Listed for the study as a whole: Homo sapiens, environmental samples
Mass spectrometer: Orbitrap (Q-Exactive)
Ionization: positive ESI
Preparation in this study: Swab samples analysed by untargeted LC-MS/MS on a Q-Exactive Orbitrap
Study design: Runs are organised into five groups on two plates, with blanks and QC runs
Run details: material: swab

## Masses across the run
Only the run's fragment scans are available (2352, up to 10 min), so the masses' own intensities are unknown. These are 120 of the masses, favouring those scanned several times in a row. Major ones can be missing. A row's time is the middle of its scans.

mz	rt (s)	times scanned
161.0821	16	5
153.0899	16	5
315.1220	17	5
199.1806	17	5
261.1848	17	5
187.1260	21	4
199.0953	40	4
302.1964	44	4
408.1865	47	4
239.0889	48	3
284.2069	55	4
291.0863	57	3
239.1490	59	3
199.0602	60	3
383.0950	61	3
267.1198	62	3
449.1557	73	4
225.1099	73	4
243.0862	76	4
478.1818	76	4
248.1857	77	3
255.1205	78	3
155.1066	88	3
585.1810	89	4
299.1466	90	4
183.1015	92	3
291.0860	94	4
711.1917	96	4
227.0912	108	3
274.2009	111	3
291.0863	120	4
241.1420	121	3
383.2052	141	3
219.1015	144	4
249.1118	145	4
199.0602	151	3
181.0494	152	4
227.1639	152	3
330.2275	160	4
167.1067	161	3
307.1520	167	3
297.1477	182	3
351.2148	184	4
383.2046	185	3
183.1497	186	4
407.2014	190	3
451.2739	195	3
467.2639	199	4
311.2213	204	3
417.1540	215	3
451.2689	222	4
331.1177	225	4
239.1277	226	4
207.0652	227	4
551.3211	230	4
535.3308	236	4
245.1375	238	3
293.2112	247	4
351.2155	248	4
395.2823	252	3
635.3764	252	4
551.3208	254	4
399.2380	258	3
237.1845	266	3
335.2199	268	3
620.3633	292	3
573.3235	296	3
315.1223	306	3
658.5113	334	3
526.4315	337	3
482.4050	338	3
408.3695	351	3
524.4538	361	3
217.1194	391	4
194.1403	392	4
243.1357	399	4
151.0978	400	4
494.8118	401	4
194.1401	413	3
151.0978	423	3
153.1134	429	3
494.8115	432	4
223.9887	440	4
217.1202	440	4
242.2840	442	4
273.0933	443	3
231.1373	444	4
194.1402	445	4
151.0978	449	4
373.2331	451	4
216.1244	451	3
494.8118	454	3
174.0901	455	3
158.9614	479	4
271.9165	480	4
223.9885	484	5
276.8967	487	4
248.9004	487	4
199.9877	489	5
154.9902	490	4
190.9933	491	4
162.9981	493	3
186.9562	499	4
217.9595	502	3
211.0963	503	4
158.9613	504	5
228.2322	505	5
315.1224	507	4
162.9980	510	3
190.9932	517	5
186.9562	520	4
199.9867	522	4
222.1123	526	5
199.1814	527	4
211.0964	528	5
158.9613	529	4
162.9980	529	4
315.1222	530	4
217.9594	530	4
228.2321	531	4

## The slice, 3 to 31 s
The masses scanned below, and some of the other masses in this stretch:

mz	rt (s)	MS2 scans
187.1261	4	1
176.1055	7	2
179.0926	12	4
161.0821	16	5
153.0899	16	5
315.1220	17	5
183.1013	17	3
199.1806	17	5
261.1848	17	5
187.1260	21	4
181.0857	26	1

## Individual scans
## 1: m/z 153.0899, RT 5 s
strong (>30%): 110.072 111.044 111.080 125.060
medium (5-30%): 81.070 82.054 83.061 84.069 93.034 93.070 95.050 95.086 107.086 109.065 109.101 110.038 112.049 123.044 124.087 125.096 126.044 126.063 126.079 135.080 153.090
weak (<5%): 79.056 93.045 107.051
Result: Mass differences fit C2H4 to 125.060, C2H2O to 111.080, C3H6 to 111.044. Low-mass fragments fit 125.060 C7H9O2+, 124.087 C6H10N3+, 123.044 C7H7O2+, 111.044 C6H7O2+, 110.072 C5H8N3+, 109.101 C8H13+, 109.065 C7H9O+, 107.086 C8H11+, 95.086 C7H11+, 95.050 C6H7O+, 93.070 C7H9+, 93.034 C6H5O+, 83.061 C4H7N2+, 81.070 C6H9+. Possible markers: 110.072 (histidine immonium).

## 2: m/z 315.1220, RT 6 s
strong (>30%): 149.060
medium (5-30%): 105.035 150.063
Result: Likely Diethylene glycol dibenzoate, O=C(OCCOCCOC(=O)c1ccccc1)c1ccccc1 or a close isomer (C18H18O5, [M+H]+). (p = 0.89).
Peak assignments: 149.060: C9H9O2+
Chance of each structure for C18H18O5 [M+H]+: Diethylene glycol dibenzoate, O=C(OCCOCCOC(=O)c1ccccc1)c1ccccc1: 42%; none of these: 58%

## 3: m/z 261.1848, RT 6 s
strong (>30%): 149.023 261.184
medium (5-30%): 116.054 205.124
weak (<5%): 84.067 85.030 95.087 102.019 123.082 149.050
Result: Ion formula probably C17H25O2+. A better scan would help confirm this.

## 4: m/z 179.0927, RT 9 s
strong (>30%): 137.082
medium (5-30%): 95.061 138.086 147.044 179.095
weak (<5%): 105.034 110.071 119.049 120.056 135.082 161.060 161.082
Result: Ion formula probably C8H11N4O+. (p = 0.80).
Peak assignments: 179.095: C8H11N4O+ (precursor); 137.082: C6H9N4+; 120.056: C6H6N3+; 95.061: C5H7N2+

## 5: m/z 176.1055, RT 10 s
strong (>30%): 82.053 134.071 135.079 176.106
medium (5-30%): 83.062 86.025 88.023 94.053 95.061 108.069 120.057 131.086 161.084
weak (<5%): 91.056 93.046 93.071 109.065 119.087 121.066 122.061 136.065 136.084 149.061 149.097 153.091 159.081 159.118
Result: Low-mass fragments fit 134.071 C7H8N3+.

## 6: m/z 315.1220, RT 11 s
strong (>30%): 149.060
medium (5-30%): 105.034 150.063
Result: Likely Diethylene glycol dibenzoate, O=C(OCCOCCOC(=O)c1ccccc1)c1ccccc1 or a close isomer (C18H18O5, [M+H]+). (p = 0.89).
Peak assignments: 149.060: C9H9O2+; 105.034: C7H5O+
Chance of each structure for C18H18O5 [M+H]+: Diethylene glycol dibenzoate, O=C(OCCOCCOC(=O)c1ccccc1)c1ccccc1: 42%; none of these: 58%

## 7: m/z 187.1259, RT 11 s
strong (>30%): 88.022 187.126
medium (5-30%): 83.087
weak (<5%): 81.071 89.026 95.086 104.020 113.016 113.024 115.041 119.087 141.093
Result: [M+H]+ of C9H18N2S; best candidate, uncertain: 3-cyclohexyl-1,1-dimethylthiourea, CN(C)C(=S)NC1CCCCC1. (p = 0.64).
Peak assignments: 187.126: C9H19N2S+ (precursor); 88.022: C3H6NS+
Chance of each structure for C9H18N2S [M+H]+: 3-cyclohexyl-1,1-dimethylthiourea, CN(C)C(=S)NC1CCCCC1: 64%; none of these: 36%

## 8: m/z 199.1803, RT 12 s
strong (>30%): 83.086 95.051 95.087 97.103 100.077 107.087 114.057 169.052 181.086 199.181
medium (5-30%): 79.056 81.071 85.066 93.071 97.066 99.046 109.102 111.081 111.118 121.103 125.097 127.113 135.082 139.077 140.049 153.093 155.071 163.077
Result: Ion formula probably C11H23N2O+. This ion alone may not settle the call.

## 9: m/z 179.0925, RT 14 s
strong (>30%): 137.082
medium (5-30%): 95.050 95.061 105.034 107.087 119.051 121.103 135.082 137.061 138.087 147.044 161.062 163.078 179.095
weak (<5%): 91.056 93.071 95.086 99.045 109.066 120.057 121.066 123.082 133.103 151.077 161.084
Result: Ion formula probably C8H11N4O+. A better scan would help confirm this. (p = 0.78).
Peak assignments: 179.095: C8H11N4O+ (precursor); 137.082: C6H9N4+; 95.061: C5H7N2+; 95.050: C6H7O+

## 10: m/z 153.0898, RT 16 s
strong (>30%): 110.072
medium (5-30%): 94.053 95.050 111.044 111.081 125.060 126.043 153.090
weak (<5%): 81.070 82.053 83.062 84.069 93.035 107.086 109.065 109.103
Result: Ion C9H13O2+, likely [M+H]+ of C9H12O2; structure open.

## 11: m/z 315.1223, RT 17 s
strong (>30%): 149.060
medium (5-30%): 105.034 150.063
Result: Likely Diethylene glycol dibenzoate, O=C(OCCOCCOC(=O)c1ccccc1)c1ccccc1 or a close isomer (C18H18O5, [M+H]+). (p = 0.89).
Peak assignments: 149.060: C9H9O2+; 105.034: C7H5O+
Chance of each structure for C18H18O5 [M+H]+: Diethylene glycol dibenzoate, O=C(OCCOCCOC(=O)c1ccccc1)c1ccccc1: 42%; none of these: 58%

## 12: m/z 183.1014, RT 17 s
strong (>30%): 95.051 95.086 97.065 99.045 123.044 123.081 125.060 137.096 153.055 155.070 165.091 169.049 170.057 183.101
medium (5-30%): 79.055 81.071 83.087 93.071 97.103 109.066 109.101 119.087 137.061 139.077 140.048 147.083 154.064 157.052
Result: Ion C10H15O3+, likely [M+H]+ of C10H14O3; structure open. (p = 0.85).
Peak assignments: 183.101: C10H15O3+ (precursor); 165.091: C10H13O2+; 155.070: C8H11O3+; 153.055: C8H9O3+; 139.077: C8H11O2+; 137.096: C9H13O+; 125.060: C7H9O2+; 123.044: C7H7O2+; 109.101: C8H13+; 109.066: C7H9O+; 99.045: C5H7O2+; 97.065: C6H9O+; 95.086: C7H11+

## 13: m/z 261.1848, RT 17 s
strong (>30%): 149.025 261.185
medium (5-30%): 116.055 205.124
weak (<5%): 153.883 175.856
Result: Ion formula probably C17H25O2+. A better scan would help confirm this.

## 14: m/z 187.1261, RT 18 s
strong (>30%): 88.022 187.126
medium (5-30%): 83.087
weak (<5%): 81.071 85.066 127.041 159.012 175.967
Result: [M+H]+ of C9H18N2S, probably 3-cyclohexyl-1,1-dimethylthiourea, CN(C)C(=S)NC1CCCCC1. A better scan would help confirm this. (p = 0.73).
Peak assignments: 187.126: C9H19N2S+ (precursor); 88.022: C3H6NS+; 81.071: C6H9+
Chance of each structure for C9H18N2S [M+H]+: 3-cyclohexyl-1,1-dimethylthiourea, CN(C)C(=S)NC1CCCCC1: 73%; none of these: 27%

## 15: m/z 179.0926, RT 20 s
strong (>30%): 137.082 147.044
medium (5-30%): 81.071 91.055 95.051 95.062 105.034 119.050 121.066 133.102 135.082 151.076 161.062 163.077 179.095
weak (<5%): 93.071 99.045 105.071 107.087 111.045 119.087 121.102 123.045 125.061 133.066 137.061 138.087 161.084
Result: Ion formula probably C8H11N4O+. A better scan would help confirm this. (p = 0.78).
Peak assignments: 179.095: C8H11N4O+ (precursor); 147.044: C7H5N3O+•; 137.082: C6H9N4+

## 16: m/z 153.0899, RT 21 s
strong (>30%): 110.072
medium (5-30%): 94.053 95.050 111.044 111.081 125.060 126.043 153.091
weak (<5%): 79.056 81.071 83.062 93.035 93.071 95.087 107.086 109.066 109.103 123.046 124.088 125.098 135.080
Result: Ion C9H13O2+, likely [M+H]+ of C9H12O2; structure open.

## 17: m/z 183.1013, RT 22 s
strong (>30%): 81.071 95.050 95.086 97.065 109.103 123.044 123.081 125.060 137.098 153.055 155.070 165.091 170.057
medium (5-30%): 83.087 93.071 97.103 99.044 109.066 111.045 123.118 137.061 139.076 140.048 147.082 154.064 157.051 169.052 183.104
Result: Ion C10H15O3+, likely [M+H]+ of C10H14O3; structure open. (p = 0.85).
Peak assignments: 165.091: C10H13O2+; 155.070: C8H11O3+; 153.055: C8H9O3+; 139.076: C8H11O2+; 137.061: C8H9O2+; 125.060: C7H9O2+; 123.044: C7H7O2+; 111.045: C6H7O2+; 99.044: C5H7O2+; 97.065: C6H9O+; 95.086: C7H11+; 95.050: C6H7O+

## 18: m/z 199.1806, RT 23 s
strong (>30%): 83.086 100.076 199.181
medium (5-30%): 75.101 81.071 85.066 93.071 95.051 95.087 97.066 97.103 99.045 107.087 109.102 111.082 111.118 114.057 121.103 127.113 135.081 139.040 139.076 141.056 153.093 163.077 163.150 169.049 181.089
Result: Ion formula probably C11H23N2O+. This ion alone may not settle the call.

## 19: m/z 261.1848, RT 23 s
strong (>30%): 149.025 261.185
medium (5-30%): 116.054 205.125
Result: Ion formula probably C17H25O2+. A better scan would help confirm this.

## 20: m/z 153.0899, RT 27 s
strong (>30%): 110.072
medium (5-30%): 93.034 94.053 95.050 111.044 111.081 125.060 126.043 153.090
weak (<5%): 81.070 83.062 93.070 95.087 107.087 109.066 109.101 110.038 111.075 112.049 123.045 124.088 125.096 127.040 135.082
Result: Ion C9H13O2+, likely [M+H]+ of C9H12O2; structure open.

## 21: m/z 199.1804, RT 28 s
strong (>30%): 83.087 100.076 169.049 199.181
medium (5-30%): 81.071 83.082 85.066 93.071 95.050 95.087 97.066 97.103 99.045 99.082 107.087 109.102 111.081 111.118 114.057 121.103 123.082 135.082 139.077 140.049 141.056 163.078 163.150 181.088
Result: Ion formula probably C11H23N2O+. This ion alone may not settle the call.

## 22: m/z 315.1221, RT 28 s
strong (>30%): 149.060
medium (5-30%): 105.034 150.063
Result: Likely Diethylene glycol dibenzoate, O=C(OCCOCCOC(=O)c1ccccc1)c1ccccc1 or a close isomer (C18H18O5, [M+H]+). (p = 0.89).
Peak assignments: 149.060: C9H9O2+; 105.034: C7H5O+
Chance of each structure for C18H18O5 [M+H]+: Diethylene glycol dibenzoate, O=C(OCCOCCOC(=O)c1ccccc1)c1ccccc1: 42%; none of these: 58%

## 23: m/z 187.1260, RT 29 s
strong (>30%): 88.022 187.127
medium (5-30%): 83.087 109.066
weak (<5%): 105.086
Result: Ion C9H19N2S+, likely [M+H]+ of C9H18N2S; structure open. (p = 0.90).
Peak assignments: 187.127: C9H19N2S+ (precursor); 88.022: C3H6NS+
Chance of each structure for C9H18N2S [M+H]+: N,4-diethyl-4-methyl-1,3-thiazinan-2-imine, CCN=C1NC(C)(CC)CCS1: 4%; 3-cyclohexyl-1,1-dimethylthiourea, CN(C)C(=S)NC1CCCCC1: 4%; CSCC(N)=NC1CCCCC1 (in silico): 3%; none of these: 89%

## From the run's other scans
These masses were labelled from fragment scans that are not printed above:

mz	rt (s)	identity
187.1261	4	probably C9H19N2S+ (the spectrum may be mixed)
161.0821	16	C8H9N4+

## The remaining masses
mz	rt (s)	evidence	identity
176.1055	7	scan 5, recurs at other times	unassigned (perhaps background, or a peak's tail)
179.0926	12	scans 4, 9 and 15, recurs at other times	tentatively C8H11N4O+ (perhaps background, or a peak's tail)
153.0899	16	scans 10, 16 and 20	probably C9H12O2 [M+H]+
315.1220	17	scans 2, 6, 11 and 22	likely Diethylene glycol dibenzoate or an isomer, C18H18O5 [M+H]+, usually a lab contaminant
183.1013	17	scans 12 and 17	probably C10H14O3 [M+H]+
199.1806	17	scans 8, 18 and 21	tentatively C11H23N2O+
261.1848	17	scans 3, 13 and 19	tentatively C17H25O2+
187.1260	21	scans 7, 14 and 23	likely 3-cyclohexyl-1,1-dimethylthiourea, C9H18N2S [M+H]+
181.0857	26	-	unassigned